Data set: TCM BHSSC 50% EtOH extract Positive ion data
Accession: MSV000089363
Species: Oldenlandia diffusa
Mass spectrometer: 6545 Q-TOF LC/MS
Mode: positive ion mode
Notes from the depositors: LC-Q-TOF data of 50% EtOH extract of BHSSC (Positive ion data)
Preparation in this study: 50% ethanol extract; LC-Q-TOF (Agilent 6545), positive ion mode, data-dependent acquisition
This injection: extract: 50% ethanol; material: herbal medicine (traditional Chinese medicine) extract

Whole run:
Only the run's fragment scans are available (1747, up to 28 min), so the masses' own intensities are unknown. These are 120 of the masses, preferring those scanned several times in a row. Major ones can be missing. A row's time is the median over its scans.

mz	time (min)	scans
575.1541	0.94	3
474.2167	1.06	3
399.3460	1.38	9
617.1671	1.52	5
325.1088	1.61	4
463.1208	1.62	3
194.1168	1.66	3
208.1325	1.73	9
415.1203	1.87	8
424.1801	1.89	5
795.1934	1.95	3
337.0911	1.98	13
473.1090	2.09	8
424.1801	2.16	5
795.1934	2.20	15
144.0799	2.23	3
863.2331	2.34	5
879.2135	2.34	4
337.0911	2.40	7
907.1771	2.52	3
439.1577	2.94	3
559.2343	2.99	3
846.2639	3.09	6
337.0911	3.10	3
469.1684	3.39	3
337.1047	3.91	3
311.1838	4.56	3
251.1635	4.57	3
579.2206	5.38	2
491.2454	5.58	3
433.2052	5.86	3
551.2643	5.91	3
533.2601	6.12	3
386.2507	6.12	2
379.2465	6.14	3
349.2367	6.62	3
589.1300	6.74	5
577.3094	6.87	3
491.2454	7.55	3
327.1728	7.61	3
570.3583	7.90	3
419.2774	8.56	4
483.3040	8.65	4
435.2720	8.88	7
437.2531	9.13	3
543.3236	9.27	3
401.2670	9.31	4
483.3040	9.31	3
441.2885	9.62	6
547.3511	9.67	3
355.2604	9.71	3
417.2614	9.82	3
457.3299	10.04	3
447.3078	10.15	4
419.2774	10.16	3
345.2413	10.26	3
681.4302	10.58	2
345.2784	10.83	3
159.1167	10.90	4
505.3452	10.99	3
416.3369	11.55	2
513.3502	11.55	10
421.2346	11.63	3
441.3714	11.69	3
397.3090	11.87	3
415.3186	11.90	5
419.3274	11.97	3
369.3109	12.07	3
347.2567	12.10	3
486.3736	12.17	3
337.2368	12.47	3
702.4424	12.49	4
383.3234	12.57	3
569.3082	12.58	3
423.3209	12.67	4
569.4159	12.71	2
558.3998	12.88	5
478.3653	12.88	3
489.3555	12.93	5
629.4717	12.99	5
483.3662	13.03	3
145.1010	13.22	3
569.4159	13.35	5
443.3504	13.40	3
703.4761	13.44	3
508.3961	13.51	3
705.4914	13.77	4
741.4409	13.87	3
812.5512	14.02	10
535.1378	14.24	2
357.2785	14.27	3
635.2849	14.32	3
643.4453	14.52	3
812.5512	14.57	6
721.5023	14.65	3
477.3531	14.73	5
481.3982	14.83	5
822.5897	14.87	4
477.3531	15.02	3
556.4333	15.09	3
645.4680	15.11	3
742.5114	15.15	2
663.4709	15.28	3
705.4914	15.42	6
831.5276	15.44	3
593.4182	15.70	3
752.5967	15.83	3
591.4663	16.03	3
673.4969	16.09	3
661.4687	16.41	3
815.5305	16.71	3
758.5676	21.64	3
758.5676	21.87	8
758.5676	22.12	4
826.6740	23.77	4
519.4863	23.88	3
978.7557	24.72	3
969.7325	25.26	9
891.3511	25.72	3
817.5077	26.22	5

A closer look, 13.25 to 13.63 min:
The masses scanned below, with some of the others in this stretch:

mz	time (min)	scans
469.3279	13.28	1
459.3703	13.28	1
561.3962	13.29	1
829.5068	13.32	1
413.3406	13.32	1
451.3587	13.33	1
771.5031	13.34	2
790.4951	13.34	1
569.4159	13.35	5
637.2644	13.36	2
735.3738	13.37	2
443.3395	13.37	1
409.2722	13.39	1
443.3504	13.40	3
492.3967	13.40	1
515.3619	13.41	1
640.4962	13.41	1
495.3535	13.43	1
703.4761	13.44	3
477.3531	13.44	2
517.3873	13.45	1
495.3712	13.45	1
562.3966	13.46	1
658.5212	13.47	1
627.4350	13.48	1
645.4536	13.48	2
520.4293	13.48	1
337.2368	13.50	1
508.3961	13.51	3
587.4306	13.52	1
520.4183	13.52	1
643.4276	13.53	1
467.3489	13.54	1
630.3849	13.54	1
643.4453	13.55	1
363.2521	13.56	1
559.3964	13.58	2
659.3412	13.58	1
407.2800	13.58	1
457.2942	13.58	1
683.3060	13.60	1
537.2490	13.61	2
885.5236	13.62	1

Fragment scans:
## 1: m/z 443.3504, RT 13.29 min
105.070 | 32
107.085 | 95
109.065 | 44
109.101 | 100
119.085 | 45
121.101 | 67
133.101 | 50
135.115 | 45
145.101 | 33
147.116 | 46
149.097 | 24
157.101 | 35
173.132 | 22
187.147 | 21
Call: Ion formula probably C29H47O3+.
Peak assignments:
187.147: C14H19+
173.132: C13H17+
157.101: C12H13+
147.116: C11H15+
145.101: C11H13+
119.085: C9H11+
109.101: C8H13+
109.065: C7H9O+
107.085: C8H11+
105.070: C8H9+

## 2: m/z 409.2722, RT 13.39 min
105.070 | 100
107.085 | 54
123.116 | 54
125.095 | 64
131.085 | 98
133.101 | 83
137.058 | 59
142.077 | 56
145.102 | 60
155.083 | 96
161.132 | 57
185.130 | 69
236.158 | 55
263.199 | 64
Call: Ion formula probably C25H38NaO3+. Another ion of the same compound would help confirm this.
Peak assignments:
161.132: C12H17+
145.102: C11H13+
131.085: C10H11+
125.095: C8H13O+
123.116: C9H15+
107.085: C8H11+
105.070: C8H9+

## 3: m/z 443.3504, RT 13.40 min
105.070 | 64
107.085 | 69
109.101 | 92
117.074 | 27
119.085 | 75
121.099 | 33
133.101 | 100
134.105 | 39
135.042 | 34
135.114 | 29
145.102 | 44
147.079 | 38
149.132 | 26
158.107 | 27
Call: Ion formula probably C29H47O3+.
Peak assignments:
149.132: C11H17+
147.079: C10H11O+
145.102: C11H13+
119.085: C9H11+
109.101: C8H13+
107.085: C8H11+
105.070: C8H9+

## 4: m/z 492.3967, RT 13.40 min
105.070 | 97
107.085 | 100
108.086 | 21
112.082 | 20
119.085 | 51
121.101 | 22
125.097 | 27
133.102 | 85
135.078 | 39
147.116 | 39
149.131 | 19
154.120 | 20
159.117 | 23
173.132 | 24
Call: By mass alone: 173.132 C13H17+, 159.117 C12H15+, 119.085 C9H11+, 107.085 C8H11+, 105.070 C8H9+. Formula: undetermined. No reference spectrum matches.

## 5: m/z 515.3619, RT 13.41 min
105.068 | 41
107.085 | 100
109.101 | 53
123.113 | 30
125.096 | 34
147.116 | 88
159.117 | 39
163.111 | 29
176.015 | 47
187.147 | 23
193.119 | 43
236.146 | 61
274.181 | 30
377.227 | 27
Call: By mass alone: 159.117 C12H15+, 147.116 C11H15+, 109.101 C8H13+. Formula: undetermined. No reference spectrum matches.

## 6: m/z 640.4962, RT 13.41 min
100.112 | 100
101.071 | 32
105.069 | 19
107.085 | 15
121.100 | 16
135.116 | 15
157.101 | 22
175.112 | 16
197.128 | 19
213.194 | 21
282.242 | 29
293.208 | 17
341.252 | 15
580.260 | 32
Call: By mass alone: 157.101 C12H13+, 107.085 C8H11+, 105.069 C8H9+, 101.071 C4H9N2O+, 100.112 C6H14N+. Formula: undetermined. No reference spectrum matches.

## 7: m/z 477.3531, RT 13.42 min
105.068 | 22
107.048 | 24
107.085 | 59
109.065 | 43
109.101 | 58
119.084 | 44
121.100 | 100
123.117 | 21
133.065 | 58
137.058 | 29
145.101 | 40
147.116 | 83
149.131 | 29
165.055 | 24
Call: By mass alone: 145.101 C11H13+, 123.117 C9H15+, 109.101 C8H13+. Formula candidates: C24H49N2O7+ 0.18; C29H49O5+ 0.14. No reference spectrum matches.

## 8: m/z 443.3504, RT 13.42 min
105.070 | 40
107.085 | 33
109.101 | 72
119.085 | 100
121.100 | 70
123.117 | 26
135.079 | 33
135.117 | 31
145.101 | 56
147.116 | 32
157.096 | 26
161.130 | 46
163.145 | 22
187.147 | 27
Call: Ion formula probably C29H47O3+.
Peak assignments:
187.147: C14H19+
147.116: C11H15+
145.101: C11H13+
135.117: C10H15+
135.079: C9H11O+
123.117: C9H15+
119.085: C9H11+
109.101: C8H13+
107.085: C8H11+
105.070: C8H9+

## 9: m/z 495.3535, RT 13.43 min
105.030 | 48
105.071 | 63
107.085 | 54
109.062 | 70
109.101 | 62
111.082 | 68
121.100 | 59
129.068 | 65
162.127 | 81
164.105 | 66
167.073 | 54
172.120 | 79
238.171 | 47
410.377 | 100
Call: By mass alone: 109.101 C8H13+, 105.071 C8H9+. Formula: undetermined. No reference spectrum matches.

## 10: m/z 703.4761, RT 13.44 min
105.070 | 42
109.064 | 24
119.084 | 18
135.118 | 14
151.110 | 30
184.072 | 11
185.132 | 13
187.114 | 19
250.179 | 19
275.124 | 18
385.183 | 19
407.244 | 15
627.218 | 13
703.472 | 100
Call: By mass alone: 105.070 C8H9+. Formula: undetermined. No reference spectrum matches.

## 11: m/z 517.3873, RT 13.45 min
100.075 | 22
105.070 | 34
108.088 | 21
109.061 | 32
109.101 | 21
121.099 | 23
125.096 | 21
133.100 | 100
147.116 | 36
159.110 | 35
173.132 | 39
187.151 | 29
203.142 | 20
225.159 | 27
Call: Ion formula probably C32H53O5+.
Peak assignments:
203.142: C14H19O+
173.132: C13H17+
147.116: C11H15+
125.096: C8H13O+
109.101: C8H13+
105.070: C8H9+

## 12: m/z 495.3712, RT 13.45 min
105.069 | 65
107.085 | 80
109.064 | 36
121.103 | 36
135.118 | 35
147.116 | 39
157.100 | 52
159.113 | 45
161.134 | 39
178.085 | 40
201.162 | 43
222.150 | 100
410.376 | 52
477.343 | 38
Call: By mass alone: 147.116 C11H15+, 107.085 C8H11+, 105.069 C8H9+. Formula: undetermined. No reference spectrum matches.

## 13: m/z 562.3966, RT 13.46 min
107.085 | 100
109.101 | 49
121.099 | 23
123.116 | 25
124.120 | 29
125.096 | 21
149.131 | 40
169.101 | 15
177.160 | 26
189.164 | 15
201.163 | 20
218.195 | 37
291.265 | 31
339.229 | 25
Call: By mass alone: 169.101 C13H13+, 123.116 C9H15+, 109.101 C8H13+, 107.085 C8H11+. Formula: undetermined. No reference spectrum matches.

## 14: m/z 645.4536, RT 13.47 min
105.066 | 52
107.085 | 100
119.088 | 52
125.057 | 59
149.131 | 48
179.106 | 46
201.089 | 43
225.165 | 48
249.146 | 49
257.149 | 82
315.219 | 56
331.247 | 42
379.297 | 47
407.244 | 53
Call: By mass alone: 107.085 C8H11+. Formula: undetermined. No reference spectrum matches.

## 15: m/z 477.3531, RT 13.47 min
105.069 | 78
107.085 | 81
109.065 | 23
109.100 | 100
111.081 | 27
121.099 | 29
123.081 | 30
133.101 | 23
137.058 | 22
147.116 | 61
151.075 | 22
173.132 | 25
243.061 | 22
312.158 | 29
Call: By mass alone: 173.132 C13H17+. Formula candidates: C24H49N2O7+ 0.25. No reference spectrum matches.

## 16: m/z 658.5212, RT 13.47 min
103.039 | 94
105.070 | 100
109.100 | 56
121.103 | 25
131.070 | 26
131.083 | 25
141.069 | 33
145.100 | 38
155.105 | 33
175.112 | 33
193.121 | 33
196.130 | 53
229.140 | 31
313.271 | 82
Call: By mass alone: 105.070 C8H9+, 103.039 C4H7O3+. Formula: undetermined. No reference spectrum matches.

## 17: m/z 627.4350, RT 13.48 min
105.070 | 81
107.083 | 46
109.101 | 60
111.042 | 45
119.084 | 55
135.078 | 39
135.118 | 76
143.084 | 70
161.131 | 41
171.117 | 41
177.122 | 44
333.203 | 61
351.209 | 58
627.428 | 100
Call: By mass alone: 171.117 C13H15+, 135.118 C10H15+, 109.101 C8H13+, 105.070 C8H9+. Formula: undetermined. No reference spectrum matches.

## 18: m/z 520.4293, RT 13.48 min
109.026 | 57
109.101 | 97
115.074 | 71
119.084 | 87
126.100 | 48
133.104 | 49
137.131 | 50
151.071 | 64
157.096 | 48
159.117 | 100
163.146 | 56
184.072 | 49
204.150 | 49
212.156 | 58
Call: By mass alone: 159.117 C12H15+, 109.101 C8H13+. Formula: undetermined. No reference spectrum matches.

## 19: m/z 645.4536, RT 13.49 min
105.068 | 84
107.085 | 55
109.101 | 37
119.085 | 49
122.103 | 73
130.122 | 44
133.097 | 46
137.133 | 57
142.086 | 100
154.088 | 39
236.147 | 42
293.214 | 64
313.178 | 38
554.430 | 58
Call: By mass alone: 137.133 C10H17+, 119.085 C9H11+, 109.101 C8H13+. Formula: undetermined. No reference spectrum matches.

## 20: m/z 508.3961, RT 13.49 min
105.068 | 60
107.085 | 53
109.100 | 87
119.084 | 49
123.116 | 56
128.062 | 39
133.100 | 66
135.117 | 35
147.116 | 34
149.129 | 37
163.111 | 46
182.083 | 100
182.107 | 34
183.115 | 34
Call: By mass alone: 147.116 C11H15+, 135.117 C10H15+, 123.116 C9H15+, 107.085 C8H11+. Formula: undetermined. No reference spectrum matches.

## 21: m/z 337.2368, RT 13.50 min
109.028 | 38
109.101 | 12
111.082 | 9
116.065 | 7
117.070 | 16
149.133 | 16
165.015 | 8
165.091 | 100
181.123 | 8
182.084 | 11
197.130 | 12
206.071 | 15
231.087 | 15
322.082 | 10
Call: The ion is C20H33O4+.
Peak assignments:
181.123: C11H17O2+ (C9H16O2 lost)
165.091: C10H13O2+ (C10H20O2 lost)
149.133: C11H17+ (C9H16O4 lost)
117.070: C9H9+
109.101: C8H13+
109.028: C6H5O2+

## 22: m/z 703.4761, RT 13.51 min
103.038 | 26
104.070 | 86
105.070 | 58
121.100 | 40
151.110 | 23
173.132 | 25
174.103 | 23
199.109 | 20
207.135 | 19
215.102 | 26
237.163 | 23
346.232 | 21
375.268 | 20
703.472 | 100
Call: By mass alone: 173.132 C13H17+, 105.070 C8H9+, 104.070 C4H10NO2+, 103.038 C4H7O3+. Formula: undetermined. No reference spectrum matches.

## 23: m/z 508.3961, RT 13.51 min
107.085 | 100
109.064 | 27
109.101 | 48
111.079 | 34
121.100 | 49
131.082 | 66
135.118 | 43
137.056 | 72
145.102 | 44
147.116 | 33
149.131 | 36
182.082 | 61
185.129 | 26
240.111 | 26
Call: By mass alone: 135.118 C10H15+, 107.085 C8H11+. Formula: undetermined. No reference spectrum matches.

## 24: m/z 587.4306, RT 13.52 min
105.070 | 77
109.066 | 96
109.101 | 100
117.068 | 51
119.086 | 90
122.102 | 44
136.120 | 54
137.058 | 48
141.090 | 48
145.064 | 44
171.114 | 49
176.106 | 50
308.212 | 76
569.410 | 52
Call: By mass alone: 109.101 C8H13+, 105.070 C8H9+. Formula: undetermined. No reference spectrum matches.

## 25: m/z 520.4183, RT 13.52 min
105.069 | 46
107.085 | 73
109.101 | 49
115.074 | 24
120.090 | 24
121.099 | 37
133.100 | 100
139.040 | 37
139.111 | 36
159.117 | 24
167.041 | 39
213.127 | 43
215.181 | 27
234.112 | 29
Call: By mass alone: 159.117 C12H15+, 109.101 C8H13+. Formula candidates: C28H58NO7+ 0.41. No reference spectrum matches.

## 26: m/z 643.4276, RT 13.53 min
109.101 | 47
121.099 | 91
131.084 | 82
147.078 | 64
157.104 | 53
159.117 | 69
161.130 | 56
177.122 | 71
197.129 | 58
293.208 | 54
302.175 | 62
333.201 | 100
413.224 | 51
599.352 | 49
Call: By mass alone: 159.117 C12H15+, 109.101 C8H13+. Formula: undetermined. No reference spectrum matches.

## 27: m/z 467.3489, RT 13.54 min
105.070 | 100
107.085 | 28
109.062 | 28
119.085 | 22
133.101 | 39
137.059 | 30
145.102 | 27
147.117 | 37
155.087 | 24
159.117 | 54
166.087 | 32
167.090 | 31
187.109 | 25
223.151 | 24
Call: By mass alone: 159.117 C12H15+, 147.117 C11H15+, 145.102 C11H13+, 105.070 C8H9+. Formula: undetermined. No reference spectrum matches.

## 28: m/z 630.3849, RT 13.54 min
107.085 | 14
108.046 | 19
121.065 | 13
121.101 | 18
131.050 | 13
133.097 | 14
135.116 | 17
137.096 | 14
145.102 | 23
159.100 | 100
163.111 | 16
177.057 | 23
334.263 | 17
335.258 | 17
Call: By mass alone: 145.102 C11H13+. Formula: undetermined. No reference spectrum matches.

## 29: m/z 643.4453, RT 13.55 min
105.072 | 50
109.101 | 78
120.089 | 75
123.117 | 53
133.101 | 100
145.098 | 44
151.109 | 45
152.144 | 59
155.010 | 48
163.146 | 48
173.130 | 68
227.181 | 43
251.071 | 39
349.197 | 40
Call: By mass alone: 152.144 C10H18N+, 123.117 C9H15+, 109.101 C8H13+. Formula: undetermined. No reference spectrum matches.

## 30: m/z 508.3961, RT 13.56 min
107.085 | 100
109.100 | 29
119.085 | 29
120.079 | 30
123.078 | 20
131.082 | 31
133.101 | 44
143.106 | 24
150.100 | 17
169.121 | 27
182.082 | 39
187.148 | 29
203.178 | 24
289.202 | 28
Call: By mass alone: 119.085 C9H11+. Formula: undetermined. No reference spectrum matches.

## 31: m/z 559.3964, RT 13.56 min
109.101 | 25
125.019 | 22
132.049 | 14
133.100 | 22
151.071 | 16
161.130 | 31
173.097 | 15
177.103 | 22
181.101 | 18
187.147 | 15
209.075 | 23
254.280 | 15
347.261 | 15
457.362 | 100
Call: Ion formula probably C32H56NaO6+. Another ion of the same compound would help confirm this.
Peak assignments:
457.362: C28H50NaO3+ (C4H6O3 lost)
187.147: C14H19+
181.101: C14H13+
173.097: C12H13O+
151.071: C7H12NaO2+
109.101: C8H13+

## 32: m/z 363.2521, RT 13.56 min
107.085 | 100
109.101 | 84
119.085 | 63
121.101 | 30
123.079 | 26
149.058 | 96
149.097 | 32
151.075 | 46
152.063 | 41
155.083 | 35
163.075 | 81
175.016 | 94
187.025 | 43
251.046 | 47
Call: Ion formula probably C22H35O4+.
Peak assignments:
163.075: C10H11O2+
151.075: C9H11O2+
149.058: C9H9O2+
123.079: C8H11O+
119.085: C9H11+
109.101: C8H13+
107.085: C8H11+

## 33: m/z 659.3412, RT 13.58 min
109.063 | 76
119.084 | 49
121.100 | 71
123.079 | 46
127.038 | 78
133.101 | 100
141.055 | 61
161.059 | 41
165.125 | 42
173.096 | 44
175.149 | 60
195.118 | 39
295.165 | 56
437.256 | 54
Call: Formula: undetermined. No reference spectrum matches.

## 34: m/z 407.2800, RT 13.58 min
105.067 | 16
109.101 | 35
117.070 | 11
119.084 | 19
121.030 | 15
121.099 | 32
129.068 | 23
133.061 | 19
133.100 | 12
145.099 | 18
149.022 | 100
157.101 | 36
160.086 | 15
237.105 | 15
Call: Ion formula probably C24H39O5+.
Peak assignments:
157.101: C12H13+
149.022: C8H5O3+
119.084: C9H11+
117.070: C9H9+
109.101: C8H13+

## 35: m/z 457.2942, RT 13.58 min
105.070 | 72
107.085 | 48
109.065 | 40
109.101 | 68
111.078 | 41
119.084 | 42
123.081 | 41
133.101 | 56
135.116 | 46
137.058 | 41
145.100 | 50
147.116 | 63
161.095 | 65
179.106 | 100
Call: Ion formula probably C28H41O5+.
Peak assignments:
179.106: C11H15O2+
161.095: C11H13O+
147.116: C11H15+
145.100: C11H13+
137.058: C8H9O2+
135.116: C10H15+
123.081: C8H11O+
119.084: C9H11+
109.101: C8H13+
109.065: C7H9O+
107.085: C8H11+
105.070: C8H9+

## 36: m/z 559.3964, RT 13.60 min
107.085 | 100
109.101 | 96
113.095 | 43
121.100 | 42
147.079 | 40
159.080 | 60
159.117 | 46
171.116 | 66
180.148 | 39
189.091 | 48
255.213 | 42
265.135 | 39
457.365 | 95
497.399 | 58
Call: Ion formula probably C32H56NaO6+. Another ion of the same compound would help confirm this.
Peak assignments:
189.091: C12H13O2+
171.116: C13H15+
159.117: C12H15+
159.080: C11H11O+
147.079: C10H11O+
113.095: C7H13O+
109.101: C8H13+
107.085: C8H11+

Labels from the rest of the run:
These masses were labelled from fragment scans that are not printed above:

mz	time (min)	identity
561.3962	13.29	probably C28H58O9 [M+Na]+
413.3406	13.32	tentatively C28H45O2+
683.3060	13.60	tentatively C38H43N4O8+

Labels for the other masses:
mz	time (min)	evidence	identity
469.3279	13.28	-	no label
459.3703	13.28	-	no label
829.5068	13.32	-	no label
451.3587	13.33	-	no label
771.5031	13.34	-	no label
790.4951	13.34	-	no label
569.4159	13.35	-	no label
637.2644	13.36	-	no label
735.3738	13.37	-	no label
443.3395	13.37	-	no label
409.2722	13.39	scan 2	tentatively C25H38NaO3+
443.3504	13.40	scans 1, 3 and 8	tentatively C29H47O3+
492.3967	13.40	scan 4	no label
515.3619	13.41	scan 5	no label
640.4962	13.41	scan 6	no label
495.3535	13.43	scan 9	no label
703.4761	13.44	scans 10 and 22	no label
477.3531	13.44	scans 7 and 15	no label
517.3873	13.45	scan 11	tentatively C32H53O5+
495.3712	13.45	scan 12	no label
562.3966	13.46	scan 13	no label
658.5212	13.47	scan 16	no label
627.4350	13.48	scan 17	no label
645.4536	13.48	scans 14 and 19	no label
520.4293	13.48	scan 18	no label
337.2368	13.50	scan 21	C20H33O4+
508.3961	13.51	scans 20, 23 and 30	no label
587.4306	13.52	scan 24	no label
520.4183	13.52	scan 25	no label
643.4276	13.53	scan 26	no label
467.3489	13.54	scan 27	no label
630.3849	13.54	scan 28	no label
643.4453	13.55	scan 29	no label
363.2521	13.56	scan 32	tentatively C22H35O4+
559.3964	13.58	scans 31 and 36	tentatively C32H56NaO6+
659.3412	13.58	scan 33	no label
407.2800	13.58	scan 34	tentatively C24H39O5+
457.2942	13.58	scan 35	tentatively C28H41O5+
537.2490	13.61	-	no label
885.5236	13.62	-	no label